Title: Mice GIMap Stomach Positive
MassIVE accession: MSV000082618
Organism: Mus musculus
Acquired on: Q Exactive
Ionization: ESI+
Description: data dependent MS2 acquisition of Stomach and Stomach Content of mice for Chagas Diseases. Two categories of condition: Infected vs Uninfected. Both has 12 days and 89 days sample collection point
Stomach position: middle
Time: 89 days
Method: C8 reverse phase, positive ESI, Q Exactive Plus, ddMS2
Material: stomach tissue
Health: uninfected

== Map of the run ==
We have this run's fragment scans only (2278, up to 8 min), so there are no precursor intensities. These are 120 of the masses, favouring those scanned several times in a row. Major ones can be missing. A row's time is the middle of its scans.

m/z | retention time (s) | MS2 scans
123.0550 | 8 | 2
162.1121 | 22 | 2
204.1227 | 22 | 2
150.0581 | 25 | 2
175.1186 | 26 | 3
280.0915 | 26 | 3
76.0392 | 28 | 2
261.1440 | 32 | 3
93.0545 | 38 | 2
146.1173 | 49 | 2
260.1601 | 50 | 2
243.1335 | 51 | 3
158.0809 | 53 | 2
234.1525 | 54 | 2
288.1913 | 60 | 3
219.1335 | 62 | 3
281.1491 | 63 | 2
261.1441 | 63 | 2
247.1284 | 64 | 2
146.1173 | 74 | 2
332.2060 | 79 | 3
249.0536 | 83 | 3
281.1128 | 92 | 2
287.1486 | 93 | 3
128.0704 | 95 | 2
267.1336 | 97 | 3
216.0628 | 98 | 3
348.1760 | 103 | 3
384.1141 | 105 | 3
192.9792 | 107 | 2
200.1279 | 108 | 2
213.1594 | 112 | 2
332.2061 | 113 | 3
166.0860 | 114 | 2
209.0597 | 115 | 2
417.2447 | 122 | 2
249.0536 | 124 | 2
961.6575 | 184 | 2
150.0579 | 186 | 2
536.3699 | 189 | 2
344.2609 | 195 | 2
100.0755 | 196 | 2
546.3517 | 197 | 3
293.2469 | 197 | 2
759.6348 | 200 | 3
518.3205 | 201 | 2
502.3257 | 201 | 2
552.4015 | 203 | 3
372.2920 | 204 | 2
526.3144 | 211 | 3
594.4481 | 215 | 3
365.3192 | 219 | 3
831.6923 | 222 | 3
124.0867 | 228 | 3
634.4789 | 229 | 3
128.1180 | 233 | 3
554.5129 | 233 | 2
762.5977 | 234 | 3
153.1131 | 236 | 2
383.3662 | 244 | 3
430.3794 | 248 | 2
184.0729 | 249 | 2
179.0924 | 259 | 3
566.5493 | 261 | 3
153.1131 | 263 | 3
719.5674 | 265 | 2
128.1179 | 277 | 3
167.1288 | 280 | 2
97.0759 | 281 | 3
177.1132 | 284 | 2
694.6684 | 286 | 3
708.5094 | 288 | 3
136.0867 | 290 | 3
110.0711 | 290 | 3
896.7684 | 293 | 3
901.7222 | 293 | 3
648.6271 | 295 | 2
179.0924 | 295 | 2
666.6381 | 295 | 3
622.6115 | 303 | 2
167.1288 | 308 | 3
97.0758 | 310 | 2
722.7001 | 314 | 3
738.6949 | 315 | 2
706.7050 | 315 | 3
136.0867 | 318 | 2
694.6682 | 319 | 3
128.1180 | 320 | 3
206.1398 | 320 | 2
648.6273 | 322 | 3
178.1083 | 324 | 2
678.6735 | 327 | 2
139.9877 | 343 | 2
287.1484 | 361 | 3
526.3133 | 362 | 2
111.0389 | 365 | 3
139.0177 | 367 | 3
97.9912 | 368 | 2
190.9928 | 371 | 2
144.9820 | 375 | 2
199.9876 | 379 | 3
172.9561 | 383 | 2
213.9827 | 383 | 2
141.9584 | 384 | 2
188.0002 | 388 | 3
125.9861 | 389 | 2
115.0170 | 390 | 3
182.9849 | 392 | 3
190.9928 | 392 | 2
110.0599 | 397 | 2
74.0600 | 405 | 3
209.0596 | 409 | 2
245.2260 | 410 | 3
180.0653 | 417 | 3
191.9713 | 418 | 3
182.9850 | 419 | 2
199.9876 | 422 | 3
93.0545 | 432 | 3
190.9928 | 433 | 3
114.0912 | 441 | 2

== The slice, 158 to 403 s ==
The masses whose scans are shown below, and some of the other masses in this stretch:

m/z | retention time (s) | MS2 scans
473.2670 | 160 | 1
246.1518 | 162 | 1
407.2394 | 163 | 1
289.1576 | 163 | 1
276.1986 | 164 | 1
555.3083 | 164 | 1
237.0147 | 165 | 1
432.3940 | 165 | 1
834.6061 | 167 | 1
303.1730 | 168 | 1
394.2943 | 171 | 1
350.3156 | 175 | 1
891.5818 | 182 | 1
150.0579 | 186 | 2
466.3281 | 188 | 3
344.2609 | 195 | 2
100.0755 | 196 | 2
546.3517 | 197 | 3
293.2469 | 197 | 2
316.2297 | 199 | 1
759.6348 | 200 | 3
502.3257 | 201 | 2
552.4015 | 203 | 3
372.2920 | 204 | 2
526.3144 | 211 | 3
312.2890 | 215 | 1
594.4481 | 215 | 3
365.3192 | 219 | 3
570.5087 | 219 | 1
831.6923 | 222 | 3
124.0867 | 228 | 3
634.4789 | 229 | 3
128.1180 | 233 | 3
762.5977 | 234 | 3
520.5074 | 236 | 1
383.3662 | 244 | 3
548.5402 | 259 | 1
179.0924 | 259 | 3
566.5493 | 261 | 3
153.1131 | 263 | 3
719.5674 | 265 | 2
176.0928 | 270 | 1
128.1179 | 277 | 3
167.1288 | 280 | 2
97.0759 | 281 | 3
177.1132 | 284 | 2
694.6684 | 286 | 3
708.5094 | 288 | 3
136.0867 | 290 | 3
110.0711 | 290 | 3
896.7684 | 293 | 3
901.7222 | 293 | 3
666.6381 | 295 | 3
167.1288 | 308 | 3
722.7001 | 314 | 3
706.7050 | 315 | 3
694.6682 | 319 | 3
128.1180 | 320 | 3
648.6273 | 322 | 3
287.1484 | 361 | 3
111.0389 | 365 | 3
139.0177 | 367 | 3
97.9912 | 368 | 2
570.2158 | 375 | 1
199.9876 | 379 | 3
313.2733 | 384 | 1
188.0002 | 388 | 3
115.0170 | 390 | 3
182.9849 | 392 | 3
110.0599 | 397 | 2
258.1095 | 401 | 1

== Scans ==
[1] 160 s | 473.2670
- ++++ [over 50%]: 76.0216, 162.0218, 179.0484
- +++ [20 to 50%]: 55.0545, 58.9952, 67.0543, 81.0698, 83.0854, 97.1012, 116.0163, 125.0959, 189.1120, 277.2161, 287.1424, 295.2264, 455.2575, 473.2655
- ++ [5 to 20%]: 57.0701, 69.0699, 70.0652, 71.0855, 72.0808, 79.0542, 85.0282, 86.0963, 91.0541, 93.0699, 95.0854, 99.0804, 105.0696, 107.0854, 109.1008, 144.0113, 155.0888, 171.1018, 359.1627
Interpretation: Ion formula probably C23H41N2O6S+. Another ion of the same compound would help confirm this.
Assigned peaks: 55.0545 C4H7+; 57.0701 C4H9+; 58.9952 C2H3S+; 67.0543 C5H7+; 69.0699 C5H9+; 70.0652 C4H8N+; 71.0855 C5H11+; 72.0808 C4H10N+; 76.0216 C2H6NS+; 79.0542 C6H7+; 81.0698 C6H9+; 83.0854 C6H11+; 85.0282 C4H5O2+; 86.0963 C5H12N+; 91.0541 C7H7+; 93.0699 C7H9+; 95.0854 C7H11+; 97.1012 C7H13+; 99.0804 C6H11O+; 105.0696 C8H9+; 107.0854 C8H11+; 109.1008 C8H13+; 116.0163 C4H6NOS+; 125.0959 C8H13O+; 144.0113 C5H6NO2S+; 155.0888 C9H15S+; 162.0218 C5H8NO3S+; 171.1018 C9H15O3+; 189.1120 C9H17O4+; 277.2161 C18H29O2+; 287.1424 C13H23N2O3S+; 295.2264 C18H31O3+; 359.1627 C16H27N2O5S+; 455.2575 C23H39N2O5S+ (H2O lost); 473.2655 precursor

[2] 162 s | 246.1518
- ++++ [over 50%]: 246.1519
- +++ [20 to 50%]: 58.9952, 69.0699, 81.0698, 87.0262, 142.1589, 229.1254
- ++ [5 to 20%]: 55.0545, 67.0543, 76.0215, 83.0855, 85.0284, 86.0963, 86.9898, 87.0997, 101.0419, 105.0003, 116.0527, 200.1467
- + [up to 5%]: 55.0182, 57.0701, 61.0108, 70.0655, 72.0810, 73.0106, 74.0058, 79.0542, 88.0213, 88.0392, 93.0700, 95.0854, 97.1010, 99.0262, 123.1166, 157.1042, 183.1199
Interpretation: [M+H]+ of C12H23NO2S, probably 2-octyl-1,3-thiazolidine-4-carboxylic acid, CCCCCCCCC1NC(C(=O)O)CS1.
Assigned peaks: 55.0182 C3H3O+; 55.0545 C4H7+; 57.0701 C4H9+ from *CCCC; 58.9952 C2H3S+; 67.0543 C5H7+; 69.0699 C5H9+; 73.0106 C3H5S+; 76.0215 C2H6NS+; 79.0542 C6H7+; 81.0698 C6H9+; 83.0855 C6H11+; 85.0284 C4H5O2+; 86.0963 C5H12N+; 86.9898 C3H3OS+; 87.0262 C4H7S+; 88.0213 C3H6NS+; 88.0392 C3H6NO2+; 95.0854 C7H11+; 99.0262 C5H7S+; 101.0419 C5H9S+; 105.0003 C3H5O2S+; 116.0527 C5H10NS+; 123.1166 C9H15+; 142.1589 C9H20N+; 157.1042 C9H17S+ (C3H7NO2 lost); 183.1199 C11H19S+ (CH5NO2 lost); 200.1467 C11H22NS+ (CH2O2 lost); 229.1254 C12H21O2S+ (NH3 lost); 246.1519 precursor
Chance of each structure for C12H23NO2S [M+H]+: 2-octyl-1,3-thiazolidine-4-carboxylic acid, CCCCCCCCC1NC(C(=O)O)CS1 (0.70); not listed (0.30)

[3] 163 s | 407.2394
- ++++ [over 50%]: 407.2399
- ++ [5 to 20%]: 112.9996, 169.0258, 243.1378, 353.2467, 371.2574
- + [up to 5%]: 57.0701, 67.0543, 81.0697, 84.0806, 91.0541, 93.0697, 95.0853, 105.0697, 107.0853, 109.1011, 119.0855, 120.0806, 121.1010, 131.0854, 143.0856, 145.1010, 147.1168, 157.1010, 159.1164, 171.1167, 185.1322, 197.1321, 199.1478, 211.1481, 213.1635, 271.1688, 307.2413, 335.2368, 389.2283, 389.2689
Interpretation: Ion formula probably C21H36NaO6+. Another ion of the same compound would help confirm this.
Assigned peaks: 57.0701 C4H9+; 67.0543 C5H7+; 81.0697 C6H9+; 91.0541 C7H7+; 93.0697 C7H9+; 95.0853 C7H11+; 105.0697 C8H9+; 107.0853 C8H11+; 109.1011 C8H13+; 119.0855 C9H11+; 121.1010 C9H13+; 131.0854 C10H11+; 143.0856 C11H11+; 145.1010 C11H13+; 147.1168 C11H15+; 157.1010 C12H13+; 159.1164 C12H15+; 171.1167 C13H15+; 185.1322 C14H17+; 197.1321 C15H17+; 199.1478 C15H19+; 211.1481 C16H19+; 213.1635 C16H21+; 271.1688 C18H23O2+; 389.2283 C21H34NaO5+ (H2O lost); 407.2399 precursor

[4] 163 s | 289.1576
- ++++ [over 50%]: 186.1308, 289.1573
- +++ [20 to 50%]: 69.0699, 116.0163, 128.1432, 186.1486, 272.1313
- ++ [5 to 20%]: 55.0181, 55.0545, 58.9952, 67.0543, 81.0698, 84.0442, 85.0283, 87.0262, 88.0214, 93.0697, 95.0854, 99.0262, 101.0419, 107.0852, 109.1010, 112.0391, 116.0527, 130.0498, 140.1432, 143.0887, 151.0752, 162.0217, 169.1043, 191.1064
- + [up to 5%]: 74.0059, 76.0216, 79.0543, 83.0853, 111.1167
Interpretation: [M+H]+ of C13H24N2O3S; a weak lead is 2-[(2-heptyl-1,3-thiazolidine-4-carbonyl)amino]acetic acid, CCCCCCCC1NC(C(=O)NCC(=O)O)CS1 or something close to it. Likely class: Carboxylic acids and derivatives.
Assigned peaks: 55.0181 C3H3O+; 55.0545 C4H7+; 58.9952 C2H3S+; 67.0543 C5H7+; 69.0699 C5H9+; 74.0059 C2H4NS+; 76.0216 C2H6NS+; 79.0543 C6H7+; 81.0698 C6H9+; 83.0853 C6H11+; 84.0442 C4H6NO+; 85.0283 C4H5O2+; 87.0262 C4H7S+; 88.0214 C3H6NS+; 93.0697 C7H9+; 95.0854 C7H11+; 99.0262 C5H7S+; 101.0419 C5H9S+; 107.0852 C8H11+; 109.1010 C8H13+; 111.1167 C8H15+; 112.0391 C5H6NO2+; 116.0163 C4H6NOS+; 116.0527 C5H10NS+; 128.1432 C8H18N+; 130.0498 C5H8NO3+; 140.1432 C9H18N+; 143.0887 C8H15S+; 151.0752 C9H11O2+; 162.0217 C5H8NO3S+; 169.1043 C10H17S+; 186.1308 C10H20NS+; 186.1486 C10H20NO2+; 191.1064 C12H15O2+; 272.1313 C13H22NO3S+ (NH3 lost); 289.1573 precursor

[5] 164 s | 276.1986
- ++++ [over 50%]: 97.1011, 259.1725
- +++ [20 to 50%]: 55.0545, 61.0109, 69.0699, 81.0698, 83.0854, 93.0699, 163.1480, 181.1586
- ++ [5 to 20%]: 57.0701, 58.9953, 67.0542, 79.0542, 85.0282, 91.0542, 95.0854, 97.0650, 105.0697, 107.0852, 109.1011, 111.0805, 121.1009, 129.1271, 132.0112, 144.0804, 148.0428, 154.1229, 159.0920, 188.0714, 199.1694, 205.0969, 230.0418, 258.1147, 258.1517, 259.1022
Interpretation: Ion formula probably C14H30NO2S+. This scan alone may not settle the call.
Assigned peaks: 55.0545 C4H7+; 57.0701 C4H9+; 58.9953 C2H3S+; 61.0109 C2H5S+; 67.0542 C5H7+; 69.0699 C5H9+; 79.0542 C6H7+; 81.0698 C6H9+; 83.0854 C6H11+; 85.0282 C4H5O2+; 91.0542 C7H7+; 93.0699 C7H9+; 95.0854 C7H11+; 97.0650 C6H9O+; 97.1011 C7H13+; 105.0697 C8H9+; 107.0852 C8H11+; 109.1011 C8H13+; 111.0805 C7H11O+; 121.1009 C9H13+; 129.1271 C8H17O+; 154.1229 C9H16NO+; 163.1480 C12H19+; 181.1586 C12H21O+; 199.1694 C12H23O2+ (C2H7NS lost); 259.1725 C14H27O2S+ (NH3 lost)
Chance of each structure for C14H26O2S [M+NH4]+: CCCCCCCCCC1CC(=O)OCCS1 (in silico) (0.10); not listed (0.90)

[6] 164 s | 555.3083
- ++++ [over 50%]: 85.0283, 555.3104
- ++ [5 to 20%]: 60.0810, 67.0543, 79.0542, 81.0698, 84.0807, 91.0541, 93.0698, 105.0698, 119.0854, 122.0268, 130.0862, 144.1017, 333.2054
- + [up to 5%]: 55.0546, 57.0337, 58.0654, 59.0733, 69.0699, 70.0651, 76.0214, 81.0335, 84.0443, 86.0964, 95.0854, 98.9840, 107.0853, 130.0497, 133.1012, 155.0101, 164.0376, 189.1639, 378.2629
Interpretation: Candidate ion formulas, none certain: C28H47N2O7S+ 0.63. Assuming C28H47N2O7S+: peaks explained: 333.2054 C20H29O4+, 144.1017 C7H14NO2+, 133.1012 C10H13+, 130.0862 C6H12NO2+, 122.0268 C3H8NO2S+, 119.0854 C9H11+, 105.0698 C8H9+, 93.0698 C7H9+, 91.0541 C7H7+, 85.0283 C4H5O2+, 84.0807 C5H10N+, 81.0698 C6H9+, 79.0542 C6H7+, 70.0651 C4H8N+, 67.0543 C5H7+, 60.0810 C3H10N+, 58.0654 C3H8N+. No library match.

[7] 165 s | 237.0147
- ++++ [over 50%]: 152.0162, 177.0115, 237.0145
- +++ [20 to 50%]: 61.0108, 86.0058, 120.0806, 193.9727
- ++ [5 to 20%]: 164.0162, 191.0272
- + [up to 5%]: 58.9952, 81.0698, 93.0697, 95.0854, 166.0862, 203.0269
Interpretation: Tentatively 2-(4,5-dihydro-1,3-thiazol-2-yl)-1,3-benzothiazol-6-ol, Oc1ccc2nc(C3=NCCS3)sc2c1 (C10H8N2OS2, [M+H]+).
Assigned peaks: 61.0108 C2H5S+; 86.0058 C3H4NS+; 152.0162 C7H6NOS+ (C3H3NS lost); 164.0162 C8H6NOS+ (C2H3NS lost); 177.0115 C8H5N2OS+ (C2H4S lost); 191.0272 C9H7N2OS+ (CH2S lost); 237.0145 precursor
Chance of each structure for C10H8N2OS2 [M+H]+: 2-(4,5-dihydro-1,3-thiazol-2-yl)-1,3-benzothiazol-6-ol, Oc1ccc2nc(C3=NCCS3)sc2c1 (0.51); 2-(4,5-dihydro-1,3-thiazol-2-yl)-1,2-benzothiazol-3-one, O=c1c2ccccc2sn1C1=NCCS1 (0.04); 2-(4,5-dihydro-1,3-thiazol-2-yl)-1,3-benzothiazol-4-ol, Oc1cccc2sc(C3=NCCS3)nc12 (0.04); not listed (0.41)

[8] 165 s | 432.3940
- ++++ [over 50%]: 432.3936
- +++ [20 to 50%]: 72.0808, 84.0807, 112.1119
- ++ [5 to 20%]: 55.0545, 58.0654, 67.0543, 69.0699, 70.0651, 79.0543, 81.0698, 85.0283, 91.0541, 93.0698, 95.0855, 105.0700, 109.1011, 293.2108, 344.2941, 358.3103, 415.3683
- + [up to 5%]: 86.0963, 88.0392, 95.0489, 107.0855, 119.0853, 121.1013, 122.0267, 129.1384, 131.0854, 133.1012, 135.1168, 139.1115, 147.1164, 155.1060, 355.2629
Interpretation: Likely formula C27H49N3O ([M+H]+, ion C27H50N3O+). Likely class: Carboxylic acids and derivatives.
Assigned peaks: 55.0545 C4H7+; 58.0654 C3H8N+; 67.0543 C5H7+; 69.0699 C5H9+; 70.0651 C4H8N+; 72.0808 C4H10N+; 79.0543 C6H7+; 81.0698 C6H9+; 84.0807 C5H10N+; 86.0963 C5H12N+; 91.0541 C7H7+; 93.0698 C7H9+; 95.0489 C6H7O+; 95.0855 C7H11+; 105.0700 C8H9+; 107.0855 C8H11+; 109.1011 C8H13+; 112.1119 C7H14N+; 119.0853 C9H11+; 121.1013 C9H13+; 129.1384 C7H17N2+; 131.0854 C10H11+; 133.1012 C10H13+; 135.1168 C10H15+; 139.1115 C9H15O+; 147.1164 C11H15+; 344.2941 C23H38NO+ (C4H12N2 lost); 358.3103 C24H40NO+ (C3H10N2 lost); 415.3683 C27H47N2O+ (NH3 lost); 432.3936 precursor

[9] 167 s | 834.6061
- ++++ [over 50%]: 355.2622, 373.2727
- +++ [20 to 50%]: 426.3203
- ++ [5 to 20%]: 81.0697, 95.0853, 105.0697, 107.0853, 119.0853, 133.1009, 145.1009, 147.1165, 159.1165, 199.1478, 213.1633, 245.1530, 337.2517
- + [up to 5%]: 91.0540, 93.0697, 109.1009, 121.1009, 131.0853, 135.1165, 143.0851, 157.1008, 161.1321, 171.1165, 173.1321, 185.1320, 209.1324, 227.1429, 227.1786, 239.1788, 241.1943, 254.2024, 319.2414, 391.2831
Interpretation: Likely cholic acid, CC(CCC(=O)O)C1CCC2C3C(O)CC4CC(O)CCC4(C)C3CC(O)C12C or a close isomer (C24H40O5, [2M+NH4]+). Another ion of the same compound would help confirm this.
Assigned peaks: 81.0697 C6H9+; 93.0697 C7H9+; 95.0853 C7H11+; 105.0697 C8H9+; 107.0853 C8H11+; 119.0853 C9H11+; 131.0853 C10H11+; 133.1009 C10H13+; 145.1009 C11H13+; 147.1165 C11H15+; 159.1165 C12H15+; 185.1320 C14H17+; 199.1478 C15H19+; 213.1633 C16H21+; 227.1786 C17H23+; 245.1530 C16H21O2+; 319.2414 C24H31+; 337.2517 C24H33O+; 355.2622 C24H35O2+; 373.2727 C24H37O3+; 391.2831 C24H39O4+; 426.3203 C24H44NO5+

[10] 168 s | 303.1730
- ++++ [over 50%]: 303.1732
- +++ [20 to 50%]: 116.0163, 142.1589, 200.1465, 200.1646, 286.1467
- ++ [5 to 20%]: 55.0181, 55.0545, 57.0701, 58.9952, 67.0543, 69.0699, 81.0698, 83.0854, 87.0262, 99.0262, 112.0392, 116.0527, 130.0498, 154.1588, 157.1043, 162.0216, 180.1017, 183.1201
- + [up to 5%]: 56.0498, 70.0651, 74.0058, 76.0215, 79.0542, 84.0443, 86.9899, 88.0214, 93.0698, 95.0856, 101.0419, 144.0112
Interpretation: Composition C14H27N2O3S+; not identified further. Likely class: Carboxylic acids and derivatives.
Assigned peaks: 55.0181 C3H3O+; 55.0545 C4H7+; 56.0498 C3H6N+; 57.0701 C4H9+; 58.9952 C2H3S+; 67.0543 C5H7+; 69.0699 C5H9+; 70.0651 C4H8N+; 74.0058 C2H4NS+; 76.0215 C2H6NS+; 79.0542 C6H7+; 81.0698 C6H9+; 83.0854 C6H11+; 84.0443 C4H6NO+; 86.9899 C3H3OS+; 87.0262 C4H7S+; 88.0214 C3H6NS+; 93.0698 C7H9+; 95.0856 C7H11+; 99.0262 C5H7S+; 101.0419 C5H9S+; 112.0392 C5H6NO2+; 116.0163 C4H6NOS+; 116.0527 C5H10NS+; 130.0498 C5H8NO3+; 142.1589 C9H20N+; 144.0112 C5H6NO2S+; 154.1588 C10H20N+; 157.1043 C9H17S+; 162.0216 C5H8NO3S+; 180.1017 C10H14NO2+; 183.1201 C11H19S+; 200.1465 C11H22NS+; 200.1646 C11H22NO2+; 286.1467 C14H24NO3S+ (NH3 lost); 303.1732 precursor

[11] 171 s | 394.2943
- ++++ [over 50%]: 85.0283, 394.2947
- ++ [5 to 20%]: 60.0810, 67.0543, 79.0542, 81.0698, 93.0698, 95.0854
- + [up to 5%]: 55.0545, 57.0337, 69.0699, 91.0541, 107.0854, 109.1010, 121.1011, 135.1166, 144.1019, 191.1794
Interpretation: [M+H]+ of CAR 16:3, C23H39NO4 (rule-based lipid annotation).
Assigned peaks: 60.0810 C3H10N+; 67.0543 C5H7+; 69.0699 C5H9+; 79.0542 C6H7+; 81.0698 C6H9+; 85.0283 C4H5O2+; 93.0698 C7H9+; 95.0854 C7H11+; 107.0854 C8H11+; 121.1011 C9H13+; 394.2947 precursor

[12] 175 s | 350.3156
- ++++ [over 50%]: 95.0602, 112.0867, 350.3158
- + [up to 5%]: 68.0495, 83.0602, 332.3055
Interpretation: Likely formula C21H39N3O ([M+H]+, ion C21H40N3O+).
Assigned peaks: 83.0602 C4H7N2+; 95.0602 C5H7N2+; 112.0867 C5H10N3+; 350.3158 precursor

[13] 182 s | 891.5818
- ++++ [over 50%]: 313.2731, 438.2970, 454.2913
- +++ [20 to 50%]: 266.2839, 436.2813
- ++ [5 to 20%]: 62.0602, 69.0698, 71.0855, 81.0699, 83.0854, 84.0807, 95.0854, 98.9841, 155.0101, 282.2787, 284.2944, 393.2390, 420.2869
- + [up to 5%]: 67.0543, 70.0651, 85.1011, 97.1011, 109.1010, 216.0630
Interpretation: Low-mass fragments fit 95.0854 C7H11+, 84.0807 C5H10N+, 83.0854 C6H11+, 81.0699 C6H9+, 71.0855 C5H11+, 69.0698 C5H9+, 62.0602 C2H8NO+. No confident formula. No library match.

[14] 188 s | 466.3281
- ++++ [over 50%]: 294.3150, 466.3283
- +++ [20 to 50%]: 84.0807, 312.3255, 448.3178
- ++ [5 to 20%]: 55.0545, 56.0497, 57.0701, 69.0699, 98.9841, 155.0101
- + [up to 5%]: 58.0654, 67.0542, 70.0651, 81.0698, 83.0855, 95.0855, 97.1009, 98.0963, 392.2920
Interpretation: Composition C23H49NO6P+; not identified further.
Assigned peaks: 55.0545 C4H7+; 56.0497 C3H6N+; 57.0701 C4H9+; 58.0654 C3H8N+; 67.0542 C5H7+; 69.0699 C5H9+; 70.0651 C4H8N+; 83.0855 C6H11+; 84.0807 C5H10N+; 98.9841 H4O4P+; 155.0101 C3H8O5P+; 294.3150 C20H40N+; 312.3255 C20H42NO+; 392.2920 C20H43NO4P+ (C3H6O2 lost); 448.3178 C23H47NO5P+ (H2O lost); 466.3283 precursor

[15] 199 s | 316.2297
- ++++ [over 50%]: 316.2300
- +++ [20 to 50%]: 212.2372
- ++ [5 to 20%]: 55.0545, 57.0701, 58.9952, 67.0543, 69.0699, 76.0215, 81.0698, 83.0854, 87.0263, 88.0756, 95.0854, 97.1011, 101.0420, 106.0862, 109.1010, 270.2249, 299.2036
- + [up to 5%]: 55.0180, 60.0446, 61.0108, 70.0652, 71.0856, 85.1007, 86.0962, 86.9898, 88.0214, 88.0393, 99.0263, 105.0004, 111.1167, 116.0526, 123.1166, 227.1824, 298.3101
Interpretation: Likely formula C17H33NO2S ([M+H]+, ion C17H34NO2S+). Likely class: Carboxylic acids and derivatives.
Assigned peaks: 55.0180 C3H3O+; 55.0545 C4H7+; 57.0701 C4H9+; 58.9952 C2H3S+; 60.0446 C2H6NO+; 61.0108 C2H5S+; 67.0543 C5H7+; 69.0699 C5H9+; 70.0652 C4H8N+; 71.0856 C5H11+; 76.0215 C2H6NS+; 81.0698 C6H9+; 83.0854 C6H11+; 85.1007 C6H13+; 86.0962 C5H12N+; 86.9898 C3H3OS+; 87.0263 C4H7S+; 88.0214 C3H6NS+; 88.0393 C3H6NO2+; 88.0756 C4H10NO+; 95.0854 C7H11+; 97.1011 C7H13+; 99.0263 C5H7S+; 101.0420 C5H9S+; 105.0004 C3H5O2S+; 106.0862 C4H12NO2+; 109.1010 C8H13+; 111.1167 C8H15+; 116.0526 C5H10NS+; 123.1166 C9H15+; 212.2372 C14H30N+; 227.1824 C14H27S+ (C3H7NO2 lost); 270.2249 C16H32NS+ (CH2O2 lost); 299.2036 C17H31O2S+ (NH3 lost); 316.2300 precursor
Chance of each structure for C17H33NO2S [M+H]+: 2-tridecyl-1,3-thiazolidine-4-carboxylic acid, CCCCCCCCCCCCCC1NC(C(=O)O)CS1 (0.42); not listed (0.58)

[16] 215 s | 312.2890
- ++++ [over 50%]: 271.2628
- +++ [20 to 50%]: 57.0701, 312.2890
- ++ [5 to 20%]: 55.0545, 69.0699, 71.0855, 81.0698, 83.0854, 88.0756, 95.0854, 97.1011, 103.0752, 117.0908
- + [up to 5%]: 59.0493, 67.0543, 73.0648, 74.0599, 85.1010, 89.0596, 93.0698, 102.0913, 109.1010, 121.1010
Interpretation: Ion formula probably C19H38NO2+.
Assigned peaks: 55.0545 C4H7+; 57.0701 C4H9+; 67.0543 C5H7+; 69.0699 C5H9+; 71.0855 C5H11+; 81.0698 C6H9+; 83.0854 C6H11+; 85.1010 C6H13+; 88.0756 C4H10NO+; 95.0854 C7H11+; 97.1011 C7H13+; 103.0752 C5H11O2+; 117.0908 C6H13O2+; 271.2628 C17H35O2+ (C2H3N lost); 312.2890 precursor

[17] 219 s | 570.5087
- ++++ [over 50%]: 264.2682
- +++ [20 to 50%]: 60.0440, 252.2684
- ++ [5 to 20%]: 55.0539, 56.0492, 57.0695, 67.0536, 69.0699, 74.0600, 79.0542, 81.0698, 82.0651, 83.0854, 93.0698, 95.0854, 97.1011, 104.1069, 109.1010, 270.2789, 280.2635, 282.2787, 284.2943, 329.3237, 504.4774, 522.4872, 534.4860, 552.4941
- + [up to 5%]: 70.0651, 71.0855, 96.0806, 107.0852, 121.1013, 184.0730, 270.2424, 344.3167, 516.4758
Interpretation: Composition C34H68NO5+; not identified further.
Assigned peaks: 55.0539 C4H7+; 56.0492 C3H6N+; 57.0695 C4H9+; 60.0440 C2H6NO+; 67.0536 C5H7+; 69.0699 C5H9+; 71.0855 C5H11+; 74.0600 C3H8NO+; 79.0542 C6H7+; 81.0698 C6H9+; 82.0651 C5H8N+; 83.0854 C6H11+; 93.0698 C7H9+; 95.0854 C7H11+; 96.0806 C6H10N+; 97.1011 C7H13+; 104.1069 C5H14NO+; 107.0852 C8H11+; 109.1010 C8H13+; 252.2684 C17H34N+; 264.2682 C18H34N+; 270.2424 C16H32NO2+; 270.2789 C17H36NO+; 280.2635 C18H34NO+; 282.2787 C18H36NO+; 284.2943 C18H38NO+; 504.4774 C33H62NO2+; 522.4872 C33H64NO3+ (CH4O2 lost); 534.4860 C34H64NO3+ (2 H2O lost)

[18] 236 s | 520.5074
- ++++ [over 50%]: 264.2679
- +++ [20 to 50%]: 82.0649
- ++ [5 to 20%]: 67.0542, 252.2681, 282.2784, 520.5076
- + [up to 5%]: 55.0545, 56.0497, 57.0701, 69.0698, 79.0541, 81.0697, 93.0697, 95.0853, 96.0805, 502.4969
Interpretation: Composition C34H66NO2+; not identified further.
Assigned peaks: 56.0497 C3H6N+; 67.0542 C5H7+; 79.0541 C6H7+; 81.0697 C6H9+; 82.0649 C5H8N+; 95.0853 C7H11+; 96.0805 C6H10N+; 252.2681 C17H34N+; 264.2679 C18H34N+; 282.2784 C18H36NO+; 520.5076 precursor

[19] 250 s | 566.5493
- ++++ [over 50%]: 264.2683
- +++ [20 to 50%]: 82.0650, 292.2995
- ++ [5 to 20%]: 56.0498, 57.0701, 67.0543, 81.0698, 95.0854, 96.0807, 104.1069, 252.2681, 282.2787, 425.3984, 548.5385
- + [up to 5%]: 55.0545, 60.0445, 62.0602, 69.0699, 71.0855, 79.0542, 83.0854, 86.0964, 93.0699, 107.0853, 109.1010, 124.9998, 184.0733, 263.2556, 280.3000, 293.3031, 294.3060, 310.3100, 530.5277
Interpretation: Cer 36:1;O2, C36H71NO3, [M+H]+; ceramide by its class-specific fragments.
Assigned peaks: 55.0545 C4H7+; 56.0498 C3H6N+; 57.0701 C4H9+; 67.0543 C5H7+; 69.0699 C5H9+; 71.0855 C5H11+; 79.0542 C6H7+; 81.0698 C6H9+; 82.0650 C5H8N+; 93.0699 C7H9+; 95.0854 C7H11+; 96.0807 C6H10N+; 252.2681 C17H34N+; 264.2683 C18H34N+; 282.2787 C18H36NO+; 292.2995 C20H38N+; 425.3984 C27H53O3+; 530.5277 C36H68NO+ (2 H2O lost); 548.5385 C36H70NO2+ (H2O lost)

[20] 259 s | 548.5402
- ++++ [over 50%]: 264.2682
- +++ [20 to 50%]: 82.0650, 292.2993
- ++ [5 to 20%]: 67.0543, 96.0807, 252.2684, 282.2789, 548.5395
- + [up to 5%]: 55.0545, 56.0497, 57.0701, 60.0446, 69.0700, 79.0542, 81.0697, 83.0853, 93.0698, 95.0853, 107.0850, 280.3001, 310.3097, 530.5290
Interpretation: Comes out with scan 19, and the two masses fit one molecule, C36H71NO3, as [M+H]+ there and [M+H-H2O]+ here. That would make the ion C36H70NO2+.
Assigned peaks: 56.0497 C3H6N+; 67.0543 C5H7+; 79.0542 C6H7+; 81.0697 C6H9+; 82.0650 C5H8N+; 95.0853 C7H11+; 96.0807 C6H10N+; 252.2684 C17H34N+; 264.2682 C18H34N+; 282.2789 C18H36NO+; 292.2993 C20H38N+; 548.5395 precursor

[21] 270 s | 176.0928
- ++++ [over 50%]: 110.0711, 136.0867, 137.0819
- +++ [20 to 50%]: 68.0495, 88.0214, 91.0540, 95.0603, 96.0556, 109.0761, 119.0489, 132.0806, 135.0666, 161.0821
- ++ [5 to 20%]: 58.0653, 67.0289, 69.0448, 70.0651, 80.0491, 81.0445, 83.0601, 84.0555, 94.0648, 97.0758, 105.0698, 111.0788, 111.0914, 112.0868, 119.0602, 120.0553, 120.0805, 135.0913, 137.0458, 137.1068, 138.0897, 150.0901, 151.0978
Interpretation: Composition C8H10N5+; not identified further.
Assigned peaks: 67.0289 C3H3N2+; 68.0495 C4H6N+; 69.0448 C3H5N2+; 70.0651 C4H8N+; 80.0491 C5H6N+ (C3H4N4 lost); 81.0445 C4H5N2+ (C4H5N3 lost); 83.0601 C4H7N2+ (C4H3N3 lost); 84.0555 C3H6N3+ (C5H4N2 lost); 94.0648 C6H8N+ (C2H2N4 lost); 95.0603 C5H7N2+ (C3H3N3 lost); 96.0556 C4H6N3+ (C4H4N2 lost); 109.0761 C6H9N2+ (C2HN3 lost); 110.0711 C5H8N3+ (C3H2N2 lost); 119.0602 C7H7N2+ (CH3N3 lost); 120.0553 C6H6N3+ (C2H4N2 lost); 135.0666 C6H7N4+ (C2H3N lost); 136.0867 C7H10N3+ (CN2 lost); 137.0819 C6H9N4+ (C2HN lost)

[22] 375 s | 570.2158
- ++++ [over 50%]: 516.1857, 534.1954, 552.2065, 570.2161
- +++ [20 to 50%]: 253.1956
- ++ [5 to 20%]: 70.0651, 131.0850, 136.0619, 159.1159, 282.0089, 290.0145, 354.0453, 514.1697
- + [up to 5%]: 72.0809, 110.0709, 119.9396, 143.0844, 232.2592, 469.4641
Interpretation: Formula C26H26F3N9O3 ([M+H]+), rings plus double bonds: 17. No structure assigned.
Assigned peaks: 70.0651 C4H8N+; 72.0809 C4H10N+; 131.0850 C10H11+; 159.1159 C12H15+; 516.1857 C26H21F3N9+ (3 H2O lost); 534.1954 C26H23F3N9O+ (2 H2O lost); 552.2065 C26H25F3N9O2+ (H2O lost); 570.2161 precursor

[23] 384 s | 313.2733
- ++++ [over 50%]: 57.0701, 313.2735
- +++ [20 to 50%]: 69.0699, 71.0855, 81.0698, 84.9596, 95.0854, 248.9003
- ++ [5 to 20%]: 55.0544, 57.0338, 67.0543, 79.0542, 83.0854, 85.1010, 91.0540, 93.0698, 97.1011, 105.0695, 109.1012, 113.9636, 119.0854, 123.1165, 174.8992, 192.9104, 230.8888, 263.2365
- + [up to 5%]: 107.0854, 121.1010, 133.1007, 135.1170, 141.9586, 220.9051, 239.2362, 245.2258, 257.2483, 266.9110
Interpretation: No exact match. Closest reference: MG 22:0 ([M+H-H2O]+ 397.3676), shifted by -84.0939 (-C6H12). Ion formula C19H37O3+. The scaffold is a hypothesis.
Assigned peaks: 55.0544 C4H7+; 57.0338 C3H5O+; 57.0701 C4H9+; 67.0543 C5H7+; 69.0699 C5H9+; 71.0855 C5H11+; 79.0542 C6H7+; 81.0698 C6H9+; 83.0854 C6H11+; 85.1010 C6H13+; 91.0540 C7H7+; 93.0698 C7H9+; 95.0854 C7H11+; 97.1011 C7H13+; 105.0695 C8H9+; 107.0854 C8H11+; 109.1012 C8H13+; 119.0854 C9H11+; 121.1010 C9H13+; 123.1165 C9H15+; 133.1007 C10H13+; 135.1170 C10H15+; 313.2735 precursor

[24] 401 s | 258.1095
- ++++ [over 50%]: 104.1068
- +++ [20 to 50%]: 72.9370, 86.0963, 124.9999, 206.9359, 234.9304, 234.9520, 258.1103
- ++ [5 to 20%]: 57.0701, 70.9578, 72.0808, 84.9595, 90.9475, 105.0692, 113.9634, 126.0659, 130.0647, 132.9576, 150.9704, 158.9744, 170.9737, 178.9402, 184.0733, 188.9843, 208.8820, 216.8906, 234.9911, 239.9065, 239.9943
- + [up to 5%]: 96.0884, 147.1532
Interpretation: Composition C8H21NO6P+; not identified further.
Assigned peaks: 57.0701 C4H9+; 72.0808 C4H10N+; 86.0963 C5H12N+; 104.1068 C5H14NO+; 105.0692 C8H9+; 124.9999 C2H6O4P+; 184.0733 C5H15NO4P+ (C3H6O2 lost); 258.1103 precursor

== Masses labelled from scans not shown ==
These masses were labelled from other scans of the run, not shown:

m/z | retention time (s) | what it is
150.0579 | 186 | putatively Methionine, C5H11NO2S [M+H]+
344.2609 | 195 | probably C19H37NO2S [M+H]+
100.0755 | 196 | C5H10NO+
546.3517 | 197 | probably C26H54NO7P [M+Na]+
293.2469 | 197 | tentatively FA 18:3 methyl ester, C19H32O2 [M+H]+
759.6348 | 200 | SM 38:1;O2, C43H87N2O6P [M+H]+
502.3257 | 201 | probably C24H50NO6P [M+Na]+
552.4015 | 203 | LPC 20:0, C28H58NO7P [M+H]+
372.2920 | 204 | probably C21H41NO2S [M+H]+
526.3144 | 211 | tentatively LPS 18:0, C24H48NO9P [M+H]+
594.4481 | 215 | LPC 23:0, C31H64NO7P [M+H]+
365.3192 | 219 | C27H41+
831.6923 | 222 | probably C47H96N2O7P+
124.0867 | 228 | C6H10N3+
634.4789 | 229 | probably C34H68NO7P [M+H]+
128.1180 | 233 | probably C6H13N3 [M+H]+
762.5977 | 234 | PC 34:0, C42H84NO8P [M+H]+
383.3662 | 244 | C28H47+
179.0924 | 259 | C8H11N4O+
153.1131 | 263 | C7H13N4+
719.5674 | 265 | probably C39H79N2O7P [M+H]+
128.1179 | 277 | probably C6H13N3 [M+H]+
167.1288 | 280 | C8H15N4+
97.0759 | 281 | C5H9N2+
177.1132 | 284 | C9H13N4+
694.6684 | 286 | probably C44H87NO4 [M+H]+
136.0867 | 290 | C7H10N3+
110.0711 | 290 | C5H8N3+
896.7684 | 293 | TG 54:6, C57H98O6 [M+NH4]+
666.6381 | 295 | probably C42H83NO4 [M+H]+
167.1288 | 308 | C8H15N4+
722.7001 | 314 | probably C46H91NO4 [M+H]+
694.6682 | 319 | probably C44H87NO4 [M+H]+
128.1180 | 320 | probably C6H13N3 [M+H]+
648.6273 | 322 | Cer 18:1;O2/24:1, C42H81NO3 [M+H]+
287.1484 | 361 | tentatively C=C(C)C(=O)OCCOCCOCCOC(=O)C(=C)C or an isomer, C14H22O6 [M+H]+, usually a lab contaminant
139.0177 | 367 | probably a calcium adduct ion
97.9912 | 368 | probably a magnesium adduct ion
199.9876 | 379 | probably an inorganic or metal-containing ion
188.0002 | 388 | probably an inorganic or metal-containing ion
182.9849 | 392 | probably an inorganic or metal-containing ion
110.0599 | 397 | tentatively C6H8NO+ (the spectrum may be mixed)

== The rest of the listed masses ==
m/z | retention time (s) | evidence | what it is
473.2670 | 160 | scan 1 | tentatively C23H41N2O6S+
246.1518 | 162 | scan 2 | likely 2-octyl-1,3-thiazolidine-4-carboxylic acid, C12H23NO2S [M+H]+
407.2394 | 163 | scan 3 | tentatively C21H36NaO6+
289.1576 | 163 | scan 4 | tentatively 2-[(2-heptyl-1,3-thiazolidine-4-carbonyl)amino]acetic acid or an isomer, C13H24N2O3S [M+H]+
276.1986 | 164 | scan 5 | tentatively C14H30NO2S+
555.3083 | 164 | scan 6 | unknown
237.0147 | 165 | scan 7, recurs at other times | tentatively 2-(4,5-dihydro-1,3-thiazol-2-yl)-1,3-benzothiazol-6-ol, C10H8N2OS2 [M+H]+ (perhaps background, or a peak's tail)
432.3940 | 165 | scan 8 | probably C27H49N3O [M+H]+
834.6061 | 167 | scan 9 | likely cholic acid or an isomer, C24H40O5 [2M+NH4]+
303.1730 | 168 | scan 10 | C14H27N2O3S+
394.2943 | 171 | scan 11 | CAR 16:3, C23H39NO4 [M+H]+
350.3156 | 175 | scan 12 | probably C21H39N3O [M+H]+
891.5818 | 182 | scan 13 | unknown
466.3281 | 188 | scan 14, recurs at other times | C23H49NO6P+ (perhaps background, or a peak's tail)
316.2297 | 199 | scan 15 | probably C17H33NO2S [M+H]+
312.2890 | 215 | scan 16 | tentatively C19H38NO2+
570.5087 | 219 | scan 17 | C34H68NO5+
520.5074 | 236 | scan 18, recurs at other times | C34H66NO2+ (perhaps background, or a peak's tail)
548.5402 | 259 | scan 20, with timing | probably [M+H-H2O]+ of the molecule that gives 566.5493 (Cer 36:1;O2)
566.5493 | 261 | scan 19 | Cer 36:1;O2, C36H71NO3 [M+H]+
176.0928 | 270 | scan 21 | C8H10N5+
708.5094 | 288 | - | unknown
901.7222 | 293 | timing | probably [M+Na]+ of the molecule that gives 896.7684 (TG 54:6)
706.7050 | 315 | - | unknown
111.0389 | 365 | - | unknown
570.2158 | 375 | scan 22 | probably C26H26F3N9O3 [M+H]+
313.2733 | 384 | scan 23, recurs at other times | C19H37O3+ (perhaps background, or a peak's tail)
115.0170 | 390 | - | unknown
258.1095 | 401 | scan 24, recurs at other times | C8H21NO6P+ (perhaps background, or a peak's tail)

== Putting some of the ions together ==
- At 261 s, 2 masses probably come from one molecule, Cer 36:1;O2 (C36H71NO3): 566.5493 [M+H]+ and 548.5402 [M+H-H2O]+.
- At 293 s, 2 masses probably come from one molecule, TG 54:6 (C57H98O6): 896.7684 [M+NH4]+ and 901.7222 [M+Na]+.